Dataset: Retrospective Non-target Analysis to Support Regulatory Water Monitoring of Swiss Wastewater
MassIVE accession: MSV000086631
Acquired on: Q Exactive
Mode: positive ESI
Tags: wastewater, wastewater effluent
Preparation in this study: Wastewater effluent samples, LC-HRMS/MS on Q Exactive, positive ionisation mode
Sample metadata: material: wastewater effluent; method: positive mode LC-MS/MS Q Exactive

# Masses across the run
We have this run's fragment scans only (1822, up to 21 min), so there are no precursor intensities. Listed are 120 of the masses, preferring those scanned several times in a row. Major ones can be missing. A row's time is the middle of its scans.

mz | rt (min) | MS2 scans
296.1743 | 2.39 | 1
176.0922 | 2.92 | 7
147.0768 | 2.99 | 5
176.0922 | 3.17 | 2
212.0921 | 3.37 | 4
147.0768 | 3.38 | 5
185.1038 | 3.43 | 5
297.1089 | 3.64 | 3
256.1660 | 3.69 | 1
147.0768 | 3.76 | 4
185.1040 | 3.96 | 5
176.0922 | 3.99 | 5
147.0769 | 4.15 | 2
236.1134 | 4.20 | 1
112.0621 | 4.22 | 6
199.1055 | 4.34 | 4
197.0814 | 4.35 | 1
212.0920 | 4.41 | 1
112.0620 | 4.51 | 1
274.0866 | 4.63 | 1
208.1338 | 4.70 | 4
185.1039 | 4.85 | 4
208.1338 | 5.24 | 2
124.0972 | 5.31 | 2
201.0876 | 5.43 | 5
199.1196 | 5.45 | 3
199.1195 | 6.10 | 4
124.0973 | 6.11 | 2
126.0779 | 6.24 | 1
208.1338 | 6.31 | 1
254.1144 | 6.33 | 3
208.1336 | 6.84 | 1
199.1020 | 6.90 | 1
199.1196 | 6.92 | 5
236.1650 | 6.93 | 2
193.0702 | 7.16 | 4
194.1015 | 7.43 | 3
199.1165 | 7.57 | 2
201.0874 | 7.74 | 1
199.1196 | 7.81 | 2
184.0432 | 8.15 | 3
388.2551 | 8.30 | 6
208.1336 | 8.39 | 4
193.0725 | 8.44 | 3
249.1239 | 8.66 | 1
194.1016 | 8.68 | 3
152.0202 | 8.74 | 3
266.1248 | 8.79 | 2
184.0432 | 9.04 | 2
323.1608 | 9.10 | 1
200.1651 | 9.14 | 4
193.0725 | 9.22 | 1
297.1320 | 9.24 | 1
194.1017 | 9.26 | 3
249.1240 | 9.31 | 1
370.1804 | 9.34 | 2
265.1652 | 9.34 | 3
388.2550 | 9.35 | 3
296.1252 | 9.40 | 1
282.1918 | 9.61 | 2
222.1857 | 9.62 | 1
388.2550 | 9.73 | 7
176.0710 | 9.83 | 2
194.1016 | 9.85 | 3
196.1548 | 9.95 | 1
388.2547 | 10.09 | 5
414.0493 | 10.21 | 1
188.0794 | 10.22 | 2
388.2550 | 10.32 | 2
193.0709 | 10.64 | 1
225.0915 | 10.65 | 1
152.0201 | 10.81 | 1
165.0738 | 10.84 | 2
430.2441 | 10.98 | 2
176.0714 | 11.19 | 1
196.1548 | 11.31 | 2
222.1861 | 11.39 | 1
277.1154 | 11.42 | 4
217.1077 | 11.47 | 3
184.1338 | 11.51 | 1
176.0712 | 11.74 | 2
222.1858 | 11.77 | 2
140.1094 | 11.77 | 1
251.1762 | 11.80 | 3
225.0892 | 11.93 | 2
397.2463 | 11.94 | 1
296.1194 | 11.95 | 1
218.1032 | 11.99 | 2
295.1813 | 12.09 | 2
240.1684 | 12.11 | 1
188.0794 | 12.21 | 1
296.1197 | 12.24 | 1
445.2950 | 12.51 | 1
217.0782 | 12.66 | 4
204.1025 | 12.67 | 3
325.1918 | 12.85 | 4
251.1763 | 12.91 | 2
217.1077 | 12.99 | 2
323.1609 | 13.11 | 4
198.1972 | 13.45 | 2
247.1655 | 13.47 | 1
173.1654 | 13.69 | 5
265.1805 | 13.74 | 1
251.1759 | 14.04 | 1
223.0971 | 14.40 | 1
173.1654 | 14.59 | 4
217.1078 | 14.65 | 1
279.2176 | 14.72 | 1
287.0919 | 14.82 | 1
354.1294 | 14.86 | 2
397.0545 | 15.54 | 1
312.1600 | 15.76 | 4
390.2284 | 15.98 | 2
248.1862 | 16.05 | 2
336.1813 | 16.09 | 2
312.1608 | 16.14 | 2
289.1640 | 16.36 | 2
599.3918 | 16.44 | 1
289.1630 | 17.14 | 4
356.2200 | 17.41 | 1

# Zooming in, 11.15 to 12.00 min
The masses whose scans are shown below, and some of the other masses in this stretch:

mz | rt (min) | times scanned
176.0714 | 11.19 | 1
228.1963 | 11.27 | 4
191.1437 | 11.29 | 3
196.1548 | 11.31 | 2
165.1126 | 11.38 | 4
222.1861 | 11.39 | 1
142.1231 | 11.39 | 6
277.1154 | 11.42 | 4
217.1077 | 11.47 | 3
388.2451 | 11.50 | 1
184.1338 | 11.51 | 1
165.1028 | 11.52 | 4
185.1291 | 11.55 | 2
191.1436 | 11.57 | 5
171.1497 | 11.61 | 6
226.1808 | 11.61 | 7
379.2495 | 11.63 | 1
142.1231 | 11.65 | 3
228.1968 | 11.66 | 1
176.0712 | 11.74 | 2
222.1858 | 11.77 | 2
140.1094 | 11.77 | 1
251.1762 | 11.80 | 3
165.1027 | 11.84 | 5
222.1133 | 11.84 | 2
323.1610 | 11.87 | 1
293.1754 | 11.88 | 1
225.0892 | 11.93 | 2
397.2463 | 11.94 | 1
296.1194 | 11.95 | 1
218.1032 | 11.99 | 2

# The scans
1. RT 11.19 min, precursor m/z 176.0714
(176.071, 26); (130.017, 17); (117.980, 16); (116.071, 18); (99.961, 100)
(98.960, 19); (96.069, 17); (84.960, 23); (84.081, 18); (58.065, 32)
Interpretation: Ion formula probably C10H10NO2+. This spectrum alone may not be enough to confirm it. Much of the strong signal is not assigned to this ion.

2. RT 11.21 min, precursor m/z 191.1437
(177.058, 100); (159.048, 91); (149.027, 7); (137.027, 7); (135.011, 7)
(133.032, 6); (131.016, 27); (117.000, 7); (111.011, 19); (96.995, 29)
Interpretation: Ion formula probably C13H19O+. Much of the strong signal is not assigned to this ion.

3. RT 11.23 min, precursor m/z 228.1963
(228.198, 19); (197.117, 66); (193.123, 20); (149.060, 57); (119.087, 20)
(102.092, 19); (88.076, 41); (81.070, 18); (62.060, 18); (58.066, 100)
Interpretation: Peaks explained: 88.076 C4H10NO+, 58.066 C3H8N+. Ion formula probably C13H26NO2+. Confidence 0.81.

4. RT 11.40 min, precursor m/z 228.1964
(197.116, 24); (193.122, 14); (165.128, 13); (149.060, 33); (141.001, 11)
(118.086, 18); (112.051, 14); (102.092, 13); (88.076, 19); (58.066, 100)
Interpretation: Assigned ions: 165.128 C11H17O+, 118.086 C5H12NO2+, 102.092 C5H12NO+, 88.076 C4H10NO+, 58.066 C3H8N+. Composition C13H26NO2+; not identified further. Confidence 0.98.

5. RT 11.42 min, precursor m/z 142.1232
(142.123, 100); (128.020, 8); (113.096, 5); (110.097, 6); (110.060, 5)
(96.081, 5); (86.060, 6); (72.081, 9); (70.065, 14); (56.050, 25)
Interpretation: Assigned ions: 110.097 C7H12N+, 96.081 C6H10N+, 86.060 C4H8NO+, 72.081 C4H10N+, 70.065 C4H8N+, 56.050 C3H6N+. Composition C8H16NO+; not identified further. Confidence 1.00.

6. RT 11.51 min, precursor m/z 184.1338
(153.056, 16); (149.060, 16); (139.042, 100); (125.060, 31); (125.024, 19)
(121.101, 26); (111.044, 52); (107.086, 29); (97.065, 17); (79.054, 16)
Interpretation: Precursor loses C3H9N to 125.060. Assigned ions: 125.060 C7H9O2+, 111.044 C6H7O2+. Ion formula probably C10H18NO2+. Confidence 0.90.

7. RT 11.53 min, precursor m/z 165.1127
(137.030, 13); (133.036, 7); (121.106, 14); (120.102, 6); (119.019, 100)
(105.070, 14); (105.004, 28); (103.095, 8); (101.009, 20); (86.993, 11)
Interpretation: Ion formula probably C7H17O4+. This spectrum alone may not be enough to confirm it. Much of the strong signal is not assigned to this ion.

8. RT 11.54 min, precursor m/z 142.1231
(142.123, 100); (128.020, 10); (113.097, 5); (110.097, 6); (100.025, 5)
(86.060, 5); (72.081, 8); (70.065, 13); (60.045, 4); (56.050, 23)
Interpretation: Assigned product ions: 110.097 C7H12N+, 72.081 C4H10N+, 70.065 C4H8N+, 56.050 C3H6N+. Composition C8H16NO+; not identified further. Confidence 1.00.

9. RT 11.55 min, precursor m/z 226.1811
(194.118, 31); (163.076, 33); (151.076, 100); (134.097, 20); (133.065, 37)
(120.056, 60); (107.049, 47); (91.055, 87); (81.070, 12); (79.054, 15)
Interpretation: Ion formula probably C13H24NO2+. This spectrum alone may not be enough to confirm it.

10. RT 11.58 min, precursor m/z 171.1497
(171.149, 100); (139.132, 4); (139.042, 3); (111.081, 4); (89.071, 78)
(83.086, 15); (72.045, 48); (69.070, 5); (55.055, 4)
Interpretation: Peaks explained: 89.071 C3H9N2O+, 83.086 C6H11+, 72.045 C3H6NO+. [M+H]+ of C9H18N2O; best candidate, uncertain: 3-Cyclohexyl-1,1-dimethylurea, CN(C)C(=O)NC1CCCCC1. Confidence 0.64.
Candidates for C9H18N2O [M+H]+, with the chance of each:
3-Cyclohexyl-1,1-dimethylurea, CN(C)C(=O)NC1CCCCC1 (0.64)
something else (0.36)

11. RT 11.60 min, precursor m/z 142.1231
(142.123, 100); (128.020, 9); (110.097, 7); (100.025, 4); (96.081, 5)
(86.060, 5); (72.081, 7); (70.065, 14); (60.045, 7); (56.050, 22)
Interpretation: Assigned ions: 72.081 C4H10N+, 70.065 C4H8N+, 60.045 C2H6NO+, 56.050 C3H6N+. Composition C8H16NO+; not identified further. Confidence 1.00.

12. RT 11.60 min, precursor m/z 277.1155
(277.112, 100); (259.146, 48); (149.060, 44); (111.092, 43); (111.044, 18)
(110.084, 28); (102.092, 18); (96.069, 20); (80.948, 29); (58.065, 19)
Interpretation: Fragments with one fitting formula: 111.092 C6H11N2+, 111.044 C6H7O2+, 102.092 C5H12NO+, 58.065 C3H8N+. No confident formula. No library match.

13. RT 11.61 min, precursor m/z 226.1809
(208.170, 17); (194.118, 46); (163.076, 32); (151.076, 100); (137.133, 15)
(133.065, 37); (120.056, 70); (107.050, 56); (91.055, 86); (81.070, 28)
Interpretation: Precursor loses H2O to 208.170. Ion formula probably C13H24NO2+. This spectrum alone may not be enough to confirm it.

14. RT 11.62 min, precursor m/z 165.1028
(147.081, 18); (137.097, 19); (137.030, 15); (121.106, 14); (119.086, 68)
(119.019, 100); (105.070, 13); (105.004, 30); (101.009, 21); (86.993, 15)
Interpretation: Composition C9H13N2O+; not identified further. A better scan would help confirm this.

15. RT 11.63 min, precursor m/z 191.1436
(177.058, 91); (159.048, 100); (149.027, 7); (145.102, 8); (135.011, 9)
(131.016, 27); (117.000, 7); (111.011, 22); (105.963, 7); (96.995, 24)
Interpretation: Ion formula probably C13H19O+. Much of the strong signal is not assigned to this ion.

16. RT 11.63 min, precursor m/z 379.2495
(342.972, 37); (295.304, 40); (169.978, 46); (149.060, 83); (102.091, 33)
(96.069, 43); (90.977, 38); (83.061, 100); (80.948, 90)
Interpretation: Composition C22H35O5+; not identified further. A better scan would help confirm this.

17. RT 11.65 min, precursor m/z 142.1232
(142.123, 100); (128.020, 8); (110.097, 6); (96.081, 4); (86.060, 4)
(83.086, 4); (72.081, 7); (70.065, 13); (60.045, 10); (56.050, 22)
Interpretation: Peaks explained: 70.065 C4H8N+, 56.050 C3H6N+. Composition C8H16NO+; not identified further. Confidence 1.00.

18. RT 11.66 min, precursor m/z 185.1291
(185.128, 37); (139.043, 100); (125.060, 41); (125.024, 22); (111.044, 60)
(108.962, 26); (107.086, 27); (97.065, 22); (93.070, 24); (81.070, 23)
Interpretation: Ion formula probably C9H17N2O2+. A better scan would help confirm this. Confidence 0.87.

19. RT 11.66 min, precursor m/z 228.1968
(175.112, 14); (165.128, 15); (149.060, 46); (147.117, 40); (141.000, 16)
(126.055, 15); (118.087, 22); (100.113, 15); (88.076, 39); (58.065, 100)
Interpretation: Assigned ions: 147.117 C11H15+, 118.087 C5H12NO2+, 88.076 C4H10NO+, 58.065 C3H8N+. Composition C13H26NO2+; not identified further. Confidence 0.98.

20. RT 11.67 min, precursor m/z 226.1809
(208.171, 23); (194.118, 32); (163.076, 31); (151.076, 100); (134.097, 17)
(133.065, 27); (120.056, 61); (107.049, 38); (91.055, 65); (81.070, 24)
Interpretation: Precursor loses H2O to 208.171. Ion formula probably C13H24NO2+. This spectrum alone may not be enough to confirm it.

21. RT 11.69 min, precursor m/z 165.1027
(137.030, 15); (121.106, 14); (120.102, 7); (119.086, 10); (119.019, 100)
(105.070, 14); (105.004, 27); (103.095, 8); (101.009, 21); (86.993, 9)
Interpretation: Composition C9H13N2O+; not identified further. A better scan would help confirm this. Much of the strong signal is not assigned to this ion.

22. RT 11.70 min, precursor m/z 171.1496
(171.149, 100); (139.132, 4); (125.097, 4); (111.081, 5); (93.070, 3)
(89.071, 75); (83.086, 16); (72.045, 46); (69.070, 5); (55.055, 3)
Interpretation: Assigned ions: 89.071 C3H9N2O+, 83.086 C6H11+, 72.045 C3H6NO+. [M+H]+ of C9H18N2O; best candidate, uncertain: 3-Cyclohexyl-1,1-dimethylurea, CN(C)C(=O)NC1CCCCC1. Confidence 0.64.
Candidates for C9H18N2O [M+H]+, with the chance of each:
3-Cyclohexyl-1,1-dimethylurea, CN(C)C(=O)NC1CCCCC1 (0.64)
something else (0.36)

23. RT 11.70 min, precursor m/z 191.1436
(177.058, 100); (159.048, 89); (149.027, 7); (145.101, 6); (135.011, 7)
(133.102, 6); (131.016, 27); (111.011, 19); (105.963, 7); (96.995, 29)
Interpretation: Assigned ions: 145.101 C11H13+, 133.102 C10H13+. Ion formula probably C13H19O+. Much of the strong signal is not assigned to this ion.

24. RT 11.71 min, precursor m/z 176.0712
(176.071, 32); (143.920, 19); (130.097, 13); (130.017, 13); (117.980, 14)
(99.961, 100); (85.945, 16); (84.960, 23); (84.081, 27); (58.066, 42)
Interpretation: Ion formula probably C10H10NO2+. This spectrum alone may not be enough to confirm it.

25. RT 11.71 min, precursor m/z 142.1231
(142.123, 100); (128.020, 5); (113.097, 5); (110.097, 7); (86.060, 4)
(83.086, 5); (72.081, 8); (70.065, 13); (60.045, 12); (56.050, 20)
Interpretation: Peaks explained: 72.081 C4H10N+, 70.065 C4H8N+, 60.045 C2H6NO+, 56.050 C3H6N+. Composition C8H16NO+; not identified further. Confidence 1.00.

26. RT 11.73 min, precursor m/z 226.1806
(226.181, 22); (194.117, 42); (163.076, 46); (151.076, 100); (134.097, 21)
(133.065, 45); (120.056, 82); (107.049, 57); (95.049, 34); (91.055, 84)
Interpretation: Ion formula probably C13H24NO2+. This spectrum alone may not be enough to confirm it.

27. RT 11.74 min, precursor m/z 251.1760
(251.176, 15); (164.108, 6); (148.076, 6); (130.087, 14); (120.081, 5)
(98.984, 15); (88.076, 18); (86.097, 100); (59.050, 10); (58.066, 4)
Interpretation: Peaks explained: 164.108 C10H14NO+, 130.087 C6H12NO2+, 88.076 C4H10NO+, 86.097 C5H12N+. [M+H]+, C14H22N2O2, CC[N+]([O-])(CC)CC(=O)Nc1c(C)cccc1C, Lidocaine-N-Oxide [level 2]. Belongs to Carboxylic acids and derivatives.

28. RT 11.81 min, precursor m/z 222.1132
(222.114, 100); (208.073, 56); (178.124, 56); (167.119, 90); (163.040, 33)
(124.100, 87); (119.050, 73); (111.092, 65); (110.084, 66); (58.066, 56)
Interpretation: Precursor loses CO2 to 178.124, C3H9N to 163.040. Composition C12H16NO3+; not identified further. A better scan would help confirm this.

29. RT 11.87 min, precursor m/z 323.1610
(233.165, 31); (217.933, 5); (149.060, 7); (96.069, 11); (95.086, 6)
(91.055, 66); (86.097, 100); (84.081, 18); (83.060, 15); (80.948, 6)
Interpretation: Ion C16H23N2O5+, likely [M+H]+ of C16H22N2O5; structure open. Confidence 0.80.

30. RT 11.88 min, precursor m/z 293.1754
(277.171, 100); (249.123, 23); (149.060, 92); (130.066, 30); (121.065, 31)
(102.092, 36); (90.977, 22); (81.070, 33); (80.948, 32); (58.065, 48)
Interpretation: Fragments with one fitting formula: 130.066 C9H8N+, 121.065 C8H9O+, 102.092 C5H12NO+, 81.070 C6H9+, 58.065 C3H8N+. No confident formula. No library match.

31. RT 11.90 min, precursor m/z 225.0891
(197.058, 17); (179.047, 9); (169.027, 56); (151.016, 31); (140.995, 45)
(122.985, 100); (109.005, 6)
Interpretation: Peaks explained: 197.058 C6H14O5P+, 179.047 C6H12O4P+, 169.027 C4H10O5P+, 151.016 C4H8O4P+, 140.995 C2H6O5P+, 122.985 C2H4O4P+. Ion C8H18O5P+, likely [M+H]+ of C8H17O5P; structure open. Confidence 0.99. Likely class: Organic phosphonic acids and derivatives.
Candidates for C8H17O5P [M+H]+, with the chance of each:
Triethyl phosphonoacetate, CCOC(=O)CP(=O)(OCC)OCC (0.24)
something else (0.76)

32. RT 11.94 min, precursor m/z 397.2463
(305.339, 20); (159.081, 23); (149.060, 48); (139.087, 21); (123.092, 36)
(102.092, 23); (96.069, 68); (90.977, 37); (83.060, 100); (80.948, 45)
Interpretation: Fragments with one fitting formula: 139.087 C7H11N2O+, 123.092 C7H11N2+, 83.060 C4H7N2+. No confident formula. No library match.

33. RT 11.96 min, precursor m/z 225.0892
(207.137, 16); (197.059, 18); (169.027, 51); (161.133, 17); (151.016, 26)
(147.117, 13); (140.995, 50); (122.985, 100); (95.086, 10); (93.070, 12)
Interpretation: Assigned product ions: 169.027 C4H10O5P+, 151.016 C4H8O4P+, 140.995 C2H6O5P+, 122.985 C2H4O4P+. Ion C8H18O5P+, likely [M+H]+ of C8H17O5P; structure open. Confidence 0.94.
Candidates for C8H17O5P [M+H]+, with the chance of each:
Triethyl phosphonoacetate, CCOC(=O)CP(=O)(OCC)OCC (0.23)
something else (0.77)

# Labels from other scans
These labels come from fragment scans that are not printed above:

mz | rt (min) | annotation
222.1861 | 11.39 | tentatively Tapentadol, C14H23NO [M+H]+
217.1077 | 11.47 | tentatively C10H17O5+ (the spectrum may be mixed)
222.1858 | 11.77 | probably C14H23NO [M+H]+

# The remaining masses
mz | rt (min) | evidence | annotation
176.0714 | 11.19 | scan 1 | tentatively C10H10NO2+ (the spectrum may be mixed)
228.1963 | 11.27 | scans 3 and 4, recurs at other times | tentatively C13H26NO2+ (perhaps background, or a peak's tail)
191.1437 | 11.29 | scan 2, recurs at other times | tentatively C13H19O+ (the spectrum may be mixed) (perhaps background, or a peak's tail)
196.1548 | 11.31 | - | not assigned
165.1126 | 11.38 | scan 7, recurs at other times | tentatively C7H17O4+ (the spectrum may be mixed) (perhaps background, or a peak's tail)
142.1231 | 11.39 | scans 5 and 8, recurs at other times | C8H16NO+ (perhaps background, or a peak's tail)
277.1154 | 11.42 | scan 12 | not assigned
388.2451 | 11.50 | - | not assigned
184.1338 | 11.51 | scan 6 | tentatively C10H18NO2+
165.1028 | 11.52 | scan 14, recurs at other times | probably C9H13N2O+ (perhaps background, or a peak's tail)
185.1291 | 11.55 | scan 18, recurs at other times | tentatively C9H17N2O2+ (perhaps background, or a peak's tail)
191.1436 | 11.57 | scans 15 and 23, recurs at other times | tentatively C13H19O+ (the spectrum may be mixed) (perhaps background, or a peak's tail)
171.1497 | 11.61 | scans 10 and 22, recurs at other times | tentatively 3-Cyclohexyl-1,1-dimethylurea, C9H18N2O [M+H]+ (perhaps background, or a peak's tail)
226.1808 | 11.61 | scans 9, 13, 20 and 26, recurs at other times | tentatively C13H24NO2+ (perhaps background, or a peak's tail)
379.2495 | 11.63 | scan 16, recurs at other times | probably C22H35O5+ (perhaps background, or a peak's tail)
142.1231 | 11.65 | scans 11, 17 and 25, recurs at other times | C8H16NO+ (perhaps background, or a peak's tail)
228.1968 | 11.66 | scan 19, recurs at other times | C13H26NO2+ (perhaps background, or a peak's tail)
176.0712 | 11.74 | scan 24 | tentatively C10H10NO2+
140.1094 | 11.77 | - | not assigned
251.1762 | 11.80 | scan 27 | putatively Lidocaine-N-Oxide, C14H22N2O2 [M+H]+
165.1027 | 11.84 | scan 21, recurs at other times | probably C9H13N2O+ (the spectrum may be mixed) (perhaps background, or a peak's tail)
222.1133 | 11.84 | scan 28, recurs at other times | probably C12H16NO3+ (perhaps background, or a peak's tail)
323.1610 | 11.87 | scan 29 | probably C16H22N2O5 [M+H]+
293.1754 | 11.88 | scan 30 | not assigned
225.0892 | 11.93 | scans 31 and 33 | probably C8H17O5P [M+H]+
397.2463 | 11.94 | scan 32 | not assigned
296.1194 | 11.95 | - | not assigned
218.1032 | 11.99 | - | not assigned